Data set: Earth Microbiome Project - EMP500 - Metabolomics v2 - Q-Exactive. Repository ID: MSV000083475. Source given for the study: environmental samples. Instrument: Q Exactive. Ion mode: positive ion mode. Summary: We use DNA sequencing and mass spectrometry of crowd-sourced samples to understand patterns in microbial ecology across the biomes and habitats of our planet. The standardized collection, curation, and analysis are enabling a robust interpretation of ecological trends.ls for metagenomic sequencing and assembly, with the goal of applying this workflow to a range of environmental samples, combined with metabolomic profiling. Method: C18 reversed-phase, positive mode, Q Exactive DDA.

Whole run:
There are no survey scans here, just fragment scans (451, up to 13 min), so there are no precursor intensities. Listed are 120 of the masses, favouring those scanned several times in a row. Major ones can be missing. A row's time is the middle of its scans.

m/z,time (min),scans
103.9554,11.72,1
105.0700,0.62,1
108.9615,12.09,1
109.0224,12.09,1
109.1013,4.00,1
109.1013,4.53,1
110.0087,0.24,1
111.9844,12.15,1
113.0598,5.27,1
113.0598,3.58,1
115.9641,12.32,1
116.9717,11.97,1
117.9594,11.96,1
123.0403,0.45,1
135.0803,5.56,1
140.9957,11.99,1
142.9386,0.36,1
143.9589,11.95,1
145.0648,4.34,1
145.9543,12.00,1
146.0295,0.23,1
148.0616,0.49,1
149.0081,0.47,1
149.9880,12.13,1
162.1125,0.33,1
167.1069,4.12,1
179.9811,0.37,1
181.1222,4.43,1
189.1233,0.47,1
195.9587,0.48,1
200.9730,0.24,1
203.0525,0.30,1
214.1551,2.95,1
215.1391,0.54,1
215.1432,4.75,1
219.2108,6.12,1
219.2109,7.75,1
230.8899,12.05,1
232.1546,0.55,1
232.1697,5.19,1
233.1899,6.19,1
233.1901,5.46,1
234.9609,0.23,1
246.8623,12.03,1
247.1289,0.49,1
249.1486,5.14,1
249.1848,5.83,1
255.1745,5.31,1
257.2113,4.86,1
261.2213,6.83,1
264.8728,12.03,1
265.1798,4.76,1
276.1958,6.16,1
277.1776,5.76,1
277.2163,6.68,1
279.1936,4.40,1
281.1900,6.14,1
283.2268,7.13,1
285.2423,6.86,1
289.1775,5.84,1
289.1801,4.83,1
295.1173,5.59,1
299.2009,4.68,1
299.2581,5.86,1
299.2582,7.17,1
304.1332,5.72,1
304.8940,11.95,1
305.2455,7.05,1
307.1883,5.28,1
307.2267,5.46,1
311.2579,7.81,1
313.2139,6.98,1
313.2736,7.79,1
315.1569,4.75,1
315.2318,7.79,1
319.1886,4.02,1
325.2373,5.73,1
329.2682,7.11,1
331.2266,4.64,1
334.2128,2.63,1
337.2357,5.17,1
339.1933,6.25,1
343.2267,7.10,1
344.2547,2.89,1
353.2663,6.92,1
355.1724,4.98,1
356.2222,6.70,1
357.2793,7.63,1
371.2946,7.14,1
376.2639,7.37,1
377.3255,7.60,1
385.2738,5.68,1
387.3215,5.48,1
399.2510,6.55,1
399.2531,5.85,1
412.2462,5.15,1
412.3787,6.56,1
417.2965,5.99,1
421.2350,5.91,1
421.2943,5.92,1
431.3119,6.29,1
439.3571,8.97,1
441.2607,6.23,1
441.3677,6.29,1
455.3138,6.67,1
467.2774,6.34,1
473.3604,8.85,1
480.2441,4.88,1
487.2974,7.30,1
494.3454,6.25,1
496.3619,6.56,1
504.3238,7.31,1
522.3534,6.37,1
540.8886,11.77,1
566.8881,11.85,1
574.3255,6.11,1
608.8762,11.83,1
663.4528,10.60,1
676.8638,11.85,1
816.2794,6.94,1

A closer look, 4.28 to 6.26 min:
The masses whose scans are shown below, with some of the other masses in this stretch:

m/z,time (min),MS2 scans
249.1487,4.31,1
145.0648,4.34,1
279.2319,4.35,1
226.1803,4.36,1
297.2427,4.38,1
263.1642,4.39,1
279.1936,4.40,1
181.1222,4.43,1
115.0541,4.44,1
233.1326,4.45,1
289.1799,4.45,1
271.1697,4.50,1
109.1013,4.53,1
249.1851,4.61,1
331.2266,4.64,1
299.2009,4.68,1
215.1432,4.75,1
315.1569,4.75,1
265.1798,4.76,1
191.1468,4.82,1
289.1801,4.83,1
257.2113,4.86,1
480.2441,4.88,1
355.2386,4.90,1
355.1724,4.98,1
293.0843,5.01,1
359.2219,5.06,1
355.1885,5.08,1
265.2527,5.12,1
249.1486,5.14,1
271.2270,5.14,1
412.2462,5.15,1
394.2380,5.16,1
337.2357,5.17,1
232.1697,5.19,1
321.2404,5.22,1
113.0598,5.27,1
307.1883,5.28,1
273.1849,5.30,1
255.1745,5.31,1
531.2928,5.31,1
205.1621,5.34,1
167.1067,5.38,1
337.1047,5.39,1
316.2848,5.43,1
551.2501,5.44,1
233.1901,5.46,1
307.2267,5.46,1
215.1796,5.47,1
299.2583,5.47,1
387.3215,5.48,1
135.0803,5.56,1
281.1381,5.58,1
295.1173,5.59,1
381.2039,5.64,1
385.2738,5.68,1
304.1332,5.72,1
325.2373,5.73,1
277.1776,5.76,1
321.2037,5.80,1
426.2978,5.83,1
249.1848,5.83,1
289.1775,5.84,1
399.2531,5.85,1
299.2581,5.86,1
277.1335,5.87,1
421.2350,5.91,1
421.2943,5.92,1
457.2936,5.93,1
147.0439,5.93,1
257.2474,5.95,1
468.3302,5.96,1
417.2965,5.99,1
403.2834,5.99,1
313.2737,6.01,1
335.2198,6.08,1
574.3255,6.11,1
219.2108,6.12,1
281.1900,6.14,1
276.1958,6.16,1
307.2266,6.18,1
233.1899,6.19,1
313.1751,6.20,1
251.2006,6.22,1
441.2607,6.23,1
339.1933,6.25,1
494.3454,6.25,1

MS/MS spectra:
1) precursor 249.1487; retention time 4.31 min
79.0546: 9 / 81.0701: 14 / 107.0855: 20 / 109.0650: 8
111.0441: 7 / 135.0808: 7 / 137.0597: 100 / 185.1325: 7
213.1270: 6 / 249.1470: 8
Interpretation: Ion C15H21O3+, likely [M+H]+ of C15H20O3; structure open.
Fragment ions:
m/z 249.1470 C15H21O3+ precursor
m/z 213.1270 C15H17O+ (loss of 2 H2O)
m/z 185.1325 C14H17+ (loss of CH2O2 + H2O)
m/z 137.0597 C8H9O2+ (loss of C7H12O)
m/z 135.0808 C9H11O+ (loss of C6H10O2)
m/z 111.0441 C6H7O2+ (loss of C9H14O)
m/z 109.0650 C7H9O+ (loss of C8H12O2)
m/z 107.0855 C8H11+ (loss of C7H10O3)
m/z 81.0701 C6H9+ (loss of C9H12O3)
m/z 79.0546 C6H7+ (loss of C9H14O3)

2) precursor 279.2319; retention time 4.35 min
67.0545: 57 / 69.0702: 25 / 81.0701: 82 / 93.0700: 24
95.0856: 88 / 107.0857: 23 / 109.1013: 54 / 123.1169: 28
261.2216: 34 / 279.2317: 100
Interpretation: Composition C18H31O2+; not identified further. Class: Fatty Acyls.
Fragment ions:
m/z 279.2317 C18H31O2+ precursor
m/z 261.2216 C18H29O+ (loss of H2O)
m/z 123.1169 C9H15+ (loss of C9H16O2)
m/z 109.1013 C8H13+ (loss of C10H18O2)
m/z 107.0857 C8H11+ (loss of C10H20O2)
m/z 95.0856 C7H11+ (loss of C11H20O2)
m/z 93.0700 C7H9+ (loss of C11H22O2)
m/z 81.0701 C6H9+ (loss of C12H22O2)
m/z 69.0702 C5H9+
m/z 67.0545 C5H7+

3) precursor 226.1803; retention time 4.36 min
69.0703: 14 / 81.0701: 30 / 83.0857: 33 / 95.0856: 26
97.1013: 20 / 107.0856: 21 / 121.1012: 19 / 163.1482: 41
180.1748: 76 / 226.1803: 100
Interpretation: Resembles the [M+H-H2O]+ spectrum of FA 13:1;O2 (m/z 227.1642); the precursor differs by +HN -O. That gives C13H24NO2+. Likely change: O replaced by NH (such as acid to amide). Treat the relationship as a lead only.
Fragment ions:
m/z 226.1803 C13H24NO2+ precursor
m/z 180.1748 C12H22N+ (loss of CH2O2)
m/z 163.1482 C12H19+ (loss of CH5NO2)
m/z 121.1012 C9H13+ (loss of C4H11NO2)
m/z 107.0856 C8H11+ (loss of C5H13NO2)
m/z 97.1013 C7H13+ (loss of C6H11NO2)
m/z 95.0856 C7H11+ (loss of C6H13NO2)
m/z 83.0857 C6H11+ (loss of C7H13NO2)
m/z 81.0701 C6H9+ (loss of C7H15NO2)
m/z 69.0703 C5H9+ (loss of C8H15NO2)

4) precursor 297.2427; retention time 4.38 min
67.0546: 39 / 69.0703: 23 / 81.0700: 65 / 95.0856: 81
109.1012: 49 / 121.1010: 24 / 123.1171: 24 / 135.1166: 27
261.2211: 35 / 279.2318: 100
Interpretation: Composition C18H33O3+; not identified further.
Fragment ions:
m/z 279.2318 C18H31O2+ (loss of H2O)
m/z 261.2211 C18H29O+ (loss of 2 H2O)
m/z 135.1166 C10H15+ (loss of C8H18O3)
m/z 123.1171 C9H15+ (loss of C9H18O3)
m/z 121.1010 C9H13+ (loss of C9H20O3)
m/z 109.1012 C8H13+ (loss of C10H20O3)
m/z 95.0856 C7H11+
m/z 81.0700 C6H9+
m/z 69.0703 C5H9+
m/z 67.0546 C5H7+

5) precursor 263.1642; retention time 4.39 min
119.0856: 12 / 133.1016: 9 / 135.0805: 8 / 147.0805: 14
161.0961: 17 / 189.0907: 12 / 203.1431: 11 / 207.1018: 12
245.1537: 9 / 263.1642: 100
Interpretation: Composition C16H23O3+; not identified further.
Fragment ions:
m/z 263.1642 C16H23O3+ precursor
m/z 245.1537 C16H21O2+ (loss of H2O)
m/z 207.1018 C12H15O3+ (loss of C4H8)
m/z 203.1431 C14H19O+ (loss of C2H4O2)
m/z 189.0907 C12H13O2+ (loss of C4H10O)
m/z 161.0961 C11H13O+ (loss of C5H10O2)
m/z 147.0805 C10H11O+ (loss of C6H12O2)
m/z 135.0805 C9H11O+ (loss of C7H12O2)
m/z 133.1016 C10H13+ (loss of C6H10O3)
m/z 119.0856 C9H11+ (loss of C7H12O3)

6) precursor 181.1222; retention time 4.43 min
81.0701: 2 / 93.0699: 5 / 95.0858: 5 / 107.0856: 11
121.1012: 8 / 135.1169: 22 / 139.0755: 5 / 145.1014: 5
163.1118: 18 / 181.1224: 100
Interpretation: [M+H]+, C11H16O2, CC1(C)CCCC2(C)OC(=O)C=C12, Dihydroactinidiolide [level 2]. Compound class: Benzofurans.
Fragment ions:
m/z 181.1224 C11H17O2+ precursor
m/z 163.1118 C11H15O+ (loss of H2O)
m/z 145.1014 C11H13+ (loss of 2 H2O)
m/z 139.0755 C8H11O2+ (loss of C3H6)
m/z 135.1169 C10H15+ (loss of CH2O2)
m/z 121.1012 C9H13+ (loss of C2H4O2)
m/z 107.0856 C8H11+ (loss of C3H6O2)
m/z 95.0858 C7H11+ (loss of C4H6O2)
m/z 93.0699 C7H9+ (loss of C4H8O2)
m/z 81.0701 C6H9+ (loss of C5H8O2)

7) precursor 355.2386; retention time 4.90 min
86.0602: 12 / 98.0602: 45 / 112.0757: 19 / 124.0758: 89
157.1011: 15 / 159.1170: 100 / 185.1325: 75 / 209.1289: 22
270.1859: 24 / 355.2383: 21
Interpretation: Tentative composition C22H31N2O2+.
Fragment ions:
m/z 355.2383 C22H31N2O2+ precursor
m/z 270.1859 C18H24NO+ (loss of C4H7NO)
m/z 209.1289 C11H17N2O2+ (loss of C11H14)
m/z 185.1325 C14H17+ (loss of C8H14N2O2)
m/z 159.1170 C12H15+ (loss of C10H16N2O2)
m/z 157.1011 C12H13+ (loss of C10H18N2O2)
m/z 124.0758 C7H10NO+
m/z 112.0757 C6H10NO+
m/z 98.0602 C5H8NO+
m/z 86.0602 C4H8NO+

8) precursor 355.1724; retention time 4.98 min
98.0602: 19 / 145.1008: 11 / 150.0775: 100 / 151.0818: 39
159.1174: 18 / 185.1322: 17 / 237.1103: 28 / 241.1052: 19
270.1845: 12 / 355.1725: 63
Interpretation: Ion C16H28NaO7+, likely [M+Na]+ of C16H28O7; structure open.

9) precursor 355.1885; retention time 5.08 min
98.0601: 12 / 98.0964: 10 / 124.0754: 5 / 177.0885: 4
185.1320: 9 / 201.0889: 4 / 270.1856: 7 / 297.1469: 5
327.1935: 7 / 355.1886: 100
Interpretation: Composition C20H28NaO4+; not identified further. A better scan would help confirm this.

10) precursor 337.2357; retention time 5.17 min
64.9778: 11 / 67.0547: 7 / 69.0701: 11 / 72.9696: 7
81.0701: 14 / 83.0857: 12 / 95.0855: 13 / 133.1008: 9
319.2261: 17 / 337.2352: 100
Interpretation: Ion C18H34NaO4+, likely [M+Na]+ of C18H34O4; structure open. A better scan would help confirm this.
Fragment ions:
m/z 337.2352 C18H34NaO4+ precursor
m/z 133.1008 C10H13+
m/z 95.0855 C7H11+
m/z 83.0857 C6H11+
m/z 81.0701 C6H9+
m/z 69.0701 C5H9+
m/z 67.0547 C5H7+

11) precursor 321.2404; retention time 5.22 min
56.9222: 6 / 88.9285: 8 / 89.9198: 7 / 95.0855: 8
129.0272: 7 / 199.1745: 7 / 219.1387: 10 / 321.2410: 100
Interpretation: Composition C18H34NaO3+; not identified further. Another ion of the same compound would help confirm this.

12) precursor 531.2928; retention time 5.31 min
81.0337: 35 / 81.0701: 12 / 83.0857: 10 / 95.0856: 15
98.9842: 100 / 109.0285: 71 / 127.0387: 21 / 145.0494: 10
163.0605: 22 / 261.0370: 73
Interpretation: Low-mass fragments fit 163.0605 C6H11O5+, 145.0494 C6H9O4+, 127.0387 C6H7O3+, 109.0285 C6H5O2+, 95.0856 C7H11+, 83.0857 C6H11+, 81.0701 C6H9+, 81.0337 C5H5O+. Possible markers: 163.0605 (hexose oxonium). Candidate ion formulas, none certain: C28H44NaO8+ 0.26.

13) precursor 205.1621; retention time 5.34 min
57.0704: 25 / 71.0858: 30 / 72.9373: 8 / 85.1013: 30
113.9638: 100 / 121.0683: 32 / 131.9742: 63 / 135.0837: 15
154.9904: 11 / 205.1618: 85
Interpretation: Tentative composition C11H25OS+. This spectrum alone may not be enough to confirm it.

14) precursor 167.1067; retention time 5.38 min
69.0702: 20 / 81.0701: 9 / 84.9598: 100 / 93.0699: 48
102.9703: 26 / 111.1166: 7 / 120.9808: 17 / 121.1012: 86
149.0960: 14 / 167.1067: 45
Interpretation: Composition C10H15O2+; not identified further.
Fragment ions:
m/z 167.1067 C10H15O2+ precursor
m/z 149.0960 C10H13O+ (loss of H2O)
m/z 121.1012 C9H13+ (loss of CH2O2)
m/z 111.1166 C8H15+ (loss of C2O2)
m/z 93.0699 C7H9+ (loss of C3H6O2)
m/z 81.0701 C6H9+ (loss of C4H6O2)
m/z 69.0702 C5H9+ (loss of C5H6O2)
Ranked candidates for C10H14O2 [M+H]+:
23% Camphorquinone, CC12CCC(C(=O)C1=O)C2(C)C
77% none of these

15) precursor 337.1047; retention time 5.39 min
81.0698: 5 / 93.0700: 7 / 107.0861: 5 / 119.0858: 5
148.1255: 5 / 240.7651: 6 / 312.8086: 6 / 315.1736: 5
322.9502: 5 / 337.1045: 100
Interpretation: Tentative composition C18H18NaO5+. A better scan would help confirm this.

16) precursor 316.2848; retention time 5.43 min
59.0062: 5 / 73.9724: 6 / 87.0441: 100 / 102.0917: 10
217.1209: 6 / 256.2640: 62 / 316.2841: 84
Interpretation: Tentatively 2-[dodecyl(2-hydroxyethyl)amino]ethyl acetate, CCCCCCCCCCCCN(CCO)CCOC(C)=O or a related isomer (C18H37NO3, [M+H]+).
Fragment ions:
m/z 316.2841 C18H38NO3+ precursor
m/z 256.2640 C16H34NO+ (loss of C2H4O2)
m/z 102.0917 C5H12NO+
m/z 87.0441 C4H7O2+
Ranked candidates for C18H37NO3 [M+H]+:
35% 2-[dodecyl(2-hydroxyethyl)amino]ethyl acetate, CCCCCCCCCCCCN(CCO)CCOC(C)=O
65% none of these

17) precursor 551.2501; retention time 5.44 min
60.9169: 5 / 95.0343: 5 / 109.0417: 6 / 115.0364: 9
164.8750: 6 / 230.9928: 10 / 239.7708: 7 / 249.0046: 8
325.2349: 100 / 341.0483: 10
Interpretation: Likely the lipid SQMG 14:0 (C23H44O11S, [M+Na]+).
Fragment ions:
m/z 325.2349 C17H34NaO4+
m/z 249.0046 C6H10NaO7S+
m/z 115.0364 C3H8NaO3+
m/z 95.0343 C2H7O4+

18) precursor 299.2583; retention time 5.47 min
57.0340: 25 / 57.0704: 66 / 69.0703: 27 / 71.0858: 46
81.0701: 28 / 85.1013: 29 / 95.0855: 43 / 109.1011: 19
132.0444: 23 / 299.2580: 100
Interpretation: Likely the lipid MG 15:0 (C18H36O4, [M+H-H2O]+).
Fragment ions:
m/z 299.2580 C18H35O3+ precursor
m/z 109.1011 C8H13+ (loss of C10H22O3)
m/z 95.0855 C7H11+
m/z 85.1013 C6H13+
m/z 81.0701 C6H9+
m/z 71.0858 C5H11+
m/z 69.0703 C5H9+
m/z 57.0704 C4H9+
m/z 57.0340 C3H5O+

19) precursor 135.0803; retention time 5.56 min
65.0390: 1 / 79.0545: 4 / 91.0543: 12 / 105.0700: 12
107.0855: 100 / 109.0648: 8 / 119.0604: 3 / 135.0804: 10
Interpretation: Ion C9H11O+, likely [M+H]+ of C9H10O; structure open. Class: Benzene and substituted derivatives.
Fragment ions:
m/z 135.0804 C9H11O+ precursor
m/z 109.0648 C7H9O+ (loss of C2H2)
m/z 107.0855 C8H11+ (loss of CO)
m/z 105.0700 C8H9+ (loss of CH2O)
m/z 91.0543 C7H7+ (loss of C2H4O)
m/z 79.0545 C6H7+ (loss of C3H4O)
Ranked candidates for C9H10O [M+H]+:
15% 3,4-Dimethylbenzaldehyde, Cc1ccc(C=O)cc1C
7% 2,4-Dimethylbenzaldehyde, Cc1ccc(C=O)c(C)c1
4% 3,5-Dimethylbenzaldehyde, Cc1cc(C)cc(C=O)c1
74% none of these

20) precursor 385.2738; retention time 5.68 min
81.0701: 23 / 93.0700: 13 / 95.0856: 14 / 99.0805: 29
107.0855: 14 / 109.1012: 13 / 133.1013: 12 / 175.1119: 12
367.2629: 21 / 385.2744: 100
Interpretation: Tentatively CC(=O)C=CC(C)C1CCC2C3C(=O)C=C4CC(O)CCC4(C)C3CCC12C (C25H36O3, [M+H]+).
Fragment ions:
m/z 385.2744 C25H37O3+ precursor
m/z 367.2629 C25H35O2+ (loss of H2O)
m/z 175.1119 C12H15O+
m/z 133.1013 C10H13+
m/z 109.1012 C8H13+
m/z 107.0855 C8H11+
m/z 99.0805 C6H11O+
m/z 95.0856 C7H11+
m/z 93.0700 C7H9+
m/z 81.0701 C6H9+
Ranked candidates for C25H36O3 [M+H]+:
51% CC(=O)C=CC(C)C1CCC2C3C(=O)C=C4CC(O)CCC4(C)C3CCC12C
4% CC(=O)CCC(C)C1CCC2C3C4OC4C4=CC(=O)CCC4(C)C3CCC12C
45% none of these

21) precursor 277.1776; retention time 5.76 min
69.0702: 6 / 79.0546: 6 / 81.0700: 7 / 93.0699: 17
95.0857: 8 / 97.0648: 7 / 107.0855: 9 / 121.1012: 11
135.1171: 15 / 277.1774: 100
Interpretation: Tentative composition C15H26NaO3+.
Fragment ions:
m/z 277.1774 C15H26NaO3+ precursor
m/z 135.1171 C10H15+ (loss of C5H11NaO3)
m/z 121.1012 C9H13+ (loss of C6H13NaO3)
m/z 107.0855 C8H11+ (loss of C7H15NaO3)
m/z 97.0648 C6H9O+ (loss of C9H17NaO2)
m/z 95.0857 C7H11+ (loss of C8H15NaO3)
m/z 93.0699 C7H9+ (loss of C8H17NaO3)
m/z 81.0700 C6H9+ (loss of C9H17NaO3)
m/z 79.0546 C6H7+ (loss of C9H19NaO3)
m/z 69.0702 C5H9+

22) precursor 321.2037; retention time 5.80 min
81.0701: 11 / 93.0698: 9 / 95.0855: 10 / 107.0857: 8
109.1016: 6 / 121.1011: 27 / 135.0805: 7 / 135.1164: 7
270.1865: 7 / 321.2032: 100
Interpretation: Composition C17H30NaO4+; not identified further. Another ion of the same compound would help confirm this.
Fragment ions:
m/z 321.2032 C17H30NaO4+ precursor
m/z 135.1164 C10H15+ (loss of C7H15NaO4)
m/z 135.0805 C9H11O+
m/z 121.1011 C9H13+
m/z 109.1016 C8H13+
m/z 107.0857 C8H11+
m/z 95.0855 C7H11+
m/z 93.0698 C7H9+
m/z 81.0701 C6H9+

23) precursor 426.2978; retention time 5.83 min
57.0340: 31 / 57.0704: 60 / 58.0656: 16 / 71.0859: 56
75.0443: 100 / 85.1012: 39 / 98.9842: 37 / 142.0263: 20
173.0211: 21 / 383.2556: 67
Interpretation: Tentatively the lipid LPE O-15:0 (C20H44NO6P, [M+H]+).
Fragment ions:
m/z 383.2556 C18H40O6P+ (loss of C2H5N)
m/z 173.0211 C3H10O6P+
m/z 142.0263 C2H9NO4P+
m/z 98.9842 H4O4P+
m/z 85.1012 C6H13+
m/z 75.0443 C3H7O2+
m/z 71.0859 C5H11+
m/z 58.0656 C3H8N+
m/z 57.0704 C4H9+
m/z 57.0340 C3H5O+

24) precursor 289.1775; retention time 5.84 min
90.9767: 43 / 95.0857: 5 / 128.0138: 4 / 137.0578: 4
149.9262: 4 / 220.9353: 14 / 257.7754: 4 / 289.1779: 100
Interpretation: Composition C16H26NaO3+; not identified further. Another ion of the same compound would help confirm this.

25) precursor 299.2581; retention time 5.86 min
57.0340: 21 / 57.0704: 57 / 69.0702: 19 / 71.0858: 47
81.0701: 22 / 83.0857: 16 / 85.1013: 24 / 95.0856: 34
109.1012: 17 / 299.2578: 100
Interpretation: Likely the lipid MG 15:0 (C18H36O4, [M+H-H2O]+).
Fragment ions:
m/z 299.2578 C18H35O3+ precursor
m/z 109.1012 C8H13+ (loss of C10H22O3)
m/z 95.0856 C7H11+
m/z 85.1013 C6H13+
m/z 83.0857 C6H11+
m/z 81.0701 C6H9+
m/z 71.0858 C5H11+
m/z 69.0702 C5H9+
m/z 57.0704 C4H9+
m/z 57.0340 C3H5O+

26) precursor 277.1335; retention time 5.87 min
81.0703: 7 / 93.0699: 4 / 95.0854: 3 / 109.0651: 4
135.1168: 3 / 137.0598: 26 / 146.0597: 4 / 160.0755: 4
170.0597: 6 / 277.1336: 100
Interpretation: Composition C18H17N2O+; not identified further. A better scan would help confirm this.
Fragment ions:
m/z 277.1336 C18H17N2O+ precursor
m/z 170.0597 C11H8NO+ (loss of C7H9N)
m/z 160.0755 C10H10NO+ (loss of C8H7N)
m/z 146.0597 C9H8NO+ (loss of C9H9N)
m/z 109.0651 C7H9O+ (loss of C11H8N2)
m/z 95.0854 C7H11+ (loss of C11H6N2O)
m/z 93.0699 C7H9+ (loss of C11H8N2O)
m/z 81.0703 C6H9+ (loss of C12H8N2O)

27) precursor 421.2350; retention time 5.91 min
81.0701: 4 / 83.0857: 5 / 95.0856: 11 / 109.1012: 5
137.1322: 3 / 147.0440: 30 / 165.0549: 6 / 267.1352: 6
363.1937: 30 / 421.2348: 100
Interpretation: Tentative composition C25H34NaO4+. Another ion of the same compound would help confirm this.
Fragment ions:
m/z 421.2348 C25H34NaO4+ precursor
m/z 363.1937 C22H28NaO3+ (loss of C3H6O)
m/z 267.1352 C16H20NaO2+ (loss of C9H14O2)
m/z 165.0549 C9H9O3+
m/z 147.0440 C9H7O2+
m/z 137.1322 C10H17+
m/z 109.1012 C8H13+
m/z 95.0856 C7H11+
m/z 83.0857 C6H11+
m/z 81.0701 C6H9+

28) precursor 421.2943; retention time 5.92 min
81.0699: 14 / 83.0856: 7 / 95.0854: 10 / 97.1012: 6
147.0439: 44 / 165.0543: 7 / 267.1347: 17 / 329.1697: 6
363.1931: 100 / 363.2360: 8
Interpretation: Composition C25H41O5+; not identified further. A better scan would help confirm this.

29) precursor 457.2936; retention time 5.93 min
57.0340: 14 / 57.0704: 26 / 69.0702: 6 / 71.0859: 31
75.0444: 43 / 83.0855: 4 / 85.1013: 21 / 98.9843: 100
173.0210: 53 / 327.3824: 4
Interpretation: Likely the lipid LPG O-15:0 (C21H45O8P, [M+H]+).
Fragment ions:
m/z 173.0210 C3H10O6P+
m/z 98.9843 H4O4P+
m/z 85.1013 C6H13+
m/z 75.0444 C3H7O2+
m/z 71.0859 C5H11+
m/z 69.0702 C5H9+
m/z 57.0704 C4H9+
m/z 57.0340 C3H5O+

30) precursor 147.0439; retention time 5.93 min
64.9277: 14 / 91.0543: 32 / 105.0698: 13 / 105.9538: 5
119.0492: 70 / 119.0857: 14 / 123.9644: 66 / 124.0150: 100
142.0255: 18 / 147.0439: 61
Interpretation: Composition C9H7O2+; not identified further. Much of the strong signal is not assigned to this ion.

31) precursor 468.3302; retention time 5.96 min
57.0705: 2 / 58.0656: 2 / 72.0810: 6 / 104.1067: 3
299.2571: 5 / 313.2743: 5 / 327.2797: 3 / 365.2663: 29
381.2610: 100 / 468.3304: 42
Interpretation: Tentative composition C26H46NO6+. A better scan would help confirm this.

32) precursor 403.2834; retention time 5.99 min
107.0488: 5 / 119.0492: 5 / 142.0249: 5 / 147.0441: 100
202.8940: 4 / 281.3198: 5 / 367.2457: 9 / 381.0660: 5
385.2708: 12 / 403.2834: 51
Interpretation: Candidate ion formulas, none certain: C25H39O4+ 0.81. Assuming C25H39O4+: fragment formulas: 147.0441 C9H7O2+, 119.0492 C8H7O+, 107.0488 C7H7O+.

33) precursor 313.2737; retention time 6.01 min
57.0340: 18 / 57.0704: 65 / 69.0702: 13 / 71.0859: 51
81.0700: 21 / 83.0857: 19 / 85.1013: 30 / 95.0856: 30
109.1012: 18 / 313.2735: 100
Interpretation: Likely the lipid MG 16:0 (C19H38O4, [M+H-H2O]+).
Fragment ions:
m/z 313.2735 C19H37O3+ precursor
m/z 109.1012 C8H13+
m/z 95.0856 C7H11+
m/z 85.1013 C6H13+
m/z 83.0857 C6H11+
m/z 81.0700 C6H9+
m/z 71.0859 C5H11+
m/z 69.0702 C5H9+
m/z 57.0704 C4H9+
m/z 57.0340 C3H5O+

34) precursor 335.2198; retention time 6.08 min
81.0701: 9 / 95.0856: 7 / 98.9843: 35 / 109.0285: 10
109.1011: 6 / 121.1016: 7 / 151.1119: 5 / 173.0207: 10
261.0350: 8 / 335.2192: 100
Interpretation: Ion C18H32NaO4+, likely [M+Na]+ of C18H32O4; structure open. A better scan would help confirm this.
Fragment ions:
m/z 335.2192 C18H32NaO4+ precursor
m/z 151.1119 C10H15O+ (loss of C8H17NaO3)
m/z 121.1016 C9H13+
m/z 109.1011 C8H13+
m/z 109.0285 C6H5O2+
m/z 95.0856 C7H11+
m/z 81.0701 C6H9+

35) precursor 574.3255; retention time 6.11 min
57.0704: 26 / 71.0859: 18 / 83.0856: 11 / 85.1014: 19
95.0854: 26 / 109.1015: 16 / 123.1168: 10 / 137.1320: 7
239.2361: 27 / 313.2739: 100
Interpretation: Tentatively the lipid SQMG 16:0 (C25H48O11S, [M+NH4]+).
Fragment ions:
m/z 313.2739 C19H37O3+
m/z 239.2361 C16H31O+
m/z 137.1320 C10H17+
m/z 123.1168 C9H15+
m/z 109.1015 C8H13+
m/z 95.0854 C7H11+
m/z 85.1014 C6H13+
m/z 83.0856 C6H11+
m/z 71.0859 C5H11+
m/z 57.0704 C4H9+

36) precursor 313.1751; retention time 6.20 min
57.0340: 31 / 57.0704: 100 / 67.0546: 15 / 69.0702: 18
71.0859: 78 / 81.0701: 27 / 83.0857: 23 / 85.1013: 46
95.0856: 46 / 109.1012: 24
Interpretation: Low-mass fragments fit 109.1012 C8H13+, 95.0856 C7H11+, 85.1013 C6H13+, 83.0857 C6H11+, 81.0701 C6H9+, 71.0859 C5H11+, 69.0702 C5H9+, 67.0546 C5H7+, 57.0340 C3H5O+.

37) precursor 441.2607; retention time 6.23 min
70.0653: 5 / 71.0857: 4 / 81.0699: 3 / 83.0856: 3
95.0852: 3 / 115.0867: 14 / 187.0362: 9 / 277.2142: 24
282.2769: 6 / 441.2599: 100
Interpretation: Low-mass fragments fit 115.0867 C5H11N2O+, 95.0852 C7H11+, 83.0856 C6H11+, 81.0699 C6H9+, 71.0857 C5H11+, 70.0653 C4H8N+. Possible markers: 70.0653 (proline immonium). Candidate ion formulas, none certain: C23H33N6O3+ 0.31.

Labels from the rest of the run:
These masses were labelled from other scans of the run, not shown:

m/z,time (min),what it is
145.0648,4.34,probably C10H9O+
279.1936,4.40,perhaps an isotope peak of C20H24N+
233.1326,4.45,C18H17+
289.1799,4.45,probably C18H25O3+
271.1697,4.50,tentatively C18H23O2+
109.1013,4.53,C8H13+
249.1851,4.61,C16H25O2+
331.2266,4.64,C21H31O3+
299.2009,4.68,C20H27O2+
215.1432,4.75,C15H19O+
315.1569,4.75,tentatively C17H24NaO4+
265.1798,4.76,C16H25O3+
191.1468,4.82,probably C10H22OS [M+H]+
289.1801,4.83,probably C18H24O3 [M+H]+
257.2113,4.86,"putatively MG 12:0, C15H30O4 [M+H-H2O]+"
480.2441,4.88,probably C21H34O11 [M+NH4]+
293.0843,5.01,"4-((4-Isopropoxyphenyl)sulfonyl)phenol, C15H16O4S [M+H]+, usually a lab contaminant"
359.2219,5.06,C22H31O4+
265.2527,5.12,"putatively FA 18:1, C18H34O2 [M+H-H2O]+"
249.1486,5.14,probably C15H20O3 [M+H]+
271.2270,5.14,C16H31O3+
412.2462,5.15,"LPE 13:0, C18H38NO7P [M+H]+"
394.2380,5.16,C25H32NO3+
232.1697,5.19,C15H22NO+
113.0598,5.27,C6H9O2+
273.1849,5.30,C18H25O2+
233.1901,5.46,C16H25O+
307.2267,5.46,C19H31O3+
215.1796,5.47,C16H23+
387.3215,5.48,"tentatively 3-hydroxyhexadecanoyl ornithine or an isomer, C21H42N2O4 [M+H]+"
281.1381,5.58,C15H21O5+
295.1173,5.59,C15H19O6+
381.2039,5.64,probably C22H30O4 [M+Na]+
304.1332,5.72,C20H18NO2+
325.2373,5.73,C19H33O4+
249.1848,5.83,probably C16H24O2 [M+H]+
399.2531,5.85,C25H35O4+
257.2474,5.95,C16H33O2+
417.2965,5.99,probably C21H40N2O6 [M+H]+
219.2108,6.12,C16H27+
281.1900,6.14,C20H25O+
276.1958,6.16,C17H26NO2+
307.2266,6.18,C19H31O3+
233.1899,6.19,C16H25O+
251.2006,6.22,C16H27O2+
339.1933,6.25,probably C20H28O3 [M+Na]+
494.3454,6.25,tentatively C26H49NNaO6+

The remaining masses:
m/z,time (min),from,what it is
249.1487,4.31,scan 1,probably C15H20O3 [M+H]+
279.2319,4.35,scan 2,C18H31O2+
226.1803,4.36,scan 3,C13H24NO2+
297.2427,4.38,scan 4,C18H33O3+
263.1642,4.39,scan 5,C16H23O3+
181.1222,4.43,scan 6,"putatively Dihydroactinidiolide, C11H16O2 [M+H]+"
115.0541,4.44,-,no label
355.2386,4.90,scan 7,tentatively C22H31N2O2+
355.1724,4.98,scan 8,probably C16H28O7 [M+Na]+
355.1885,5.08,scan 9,probably C20H28NaO4+
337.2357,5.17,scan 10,probably C18H34O4 [M+Na]+
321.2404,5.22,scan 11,probably C18H34NaO3+
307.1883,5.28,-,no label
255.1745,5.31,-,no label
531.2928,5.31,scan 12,no label
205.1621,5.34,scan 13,tentatively C11H25OS+
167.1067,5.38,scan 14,C10H15O2+
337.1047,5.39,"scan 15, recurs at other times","tentatively C18H18NaO5+ (perhaps background, or a peak's tail)"
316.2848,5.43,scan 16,"tentatively 2-[dodecyl(2-hydroxyethyl)amino]ethyl acetate or an isomer, C18H37NO3 [M+H]+, usually a lab contaminant"
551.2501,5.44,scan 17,"likely SQMG 14:0, C23H44O11S [M+Na]+"
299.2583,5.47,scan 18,"likely MG 15:0, C18H36O4 [M+H-H2O]+"
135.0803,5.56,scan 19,probably C9H10O [M+H]+
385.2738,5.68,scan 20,"tentatively CC(=O)C=CC(C)C1CCC2C3C(=O)C=C4CC(O)CCC4(C)C3CCC12C, C25H36O3 [M+H]+"
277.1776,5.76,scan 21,tentatively C15H26NaO3+
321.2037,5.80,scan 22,probably C17H30NaO4+
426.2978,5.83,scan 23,"tentatively LPE O-15:0, C20H44NO6P [M+H]+"
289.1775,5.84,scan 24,probably C16H26NaO3+
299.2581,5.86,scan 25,"likely MG 15:0, C18H36O4 [M+H-H2O]+"
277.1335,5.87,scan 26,probably C18H17N2O+
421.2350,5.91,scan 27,tentatively C25H34NaO4+
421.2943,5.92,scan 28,probably C25H41O5+
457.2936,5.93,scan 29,"likely LPG O-15:0, C21H45O8P [M+H]+"
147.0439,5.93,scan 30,probably C9H7O2+ (the spectrum may be mixed)
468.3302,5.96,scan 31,tentatively C26H46NO6+
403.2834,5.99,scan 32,no label
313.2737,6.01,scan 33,"likely MG 16:0, C19H38O4 [M+H-H2O]+"
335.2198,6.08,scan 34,probably C18H32O4 [M+Na]+
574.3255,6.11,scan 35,"tentatively SQMG 16:0, C25H48O11S [M+NH4]+"
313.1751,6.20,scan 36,no label
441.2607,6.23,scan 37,no label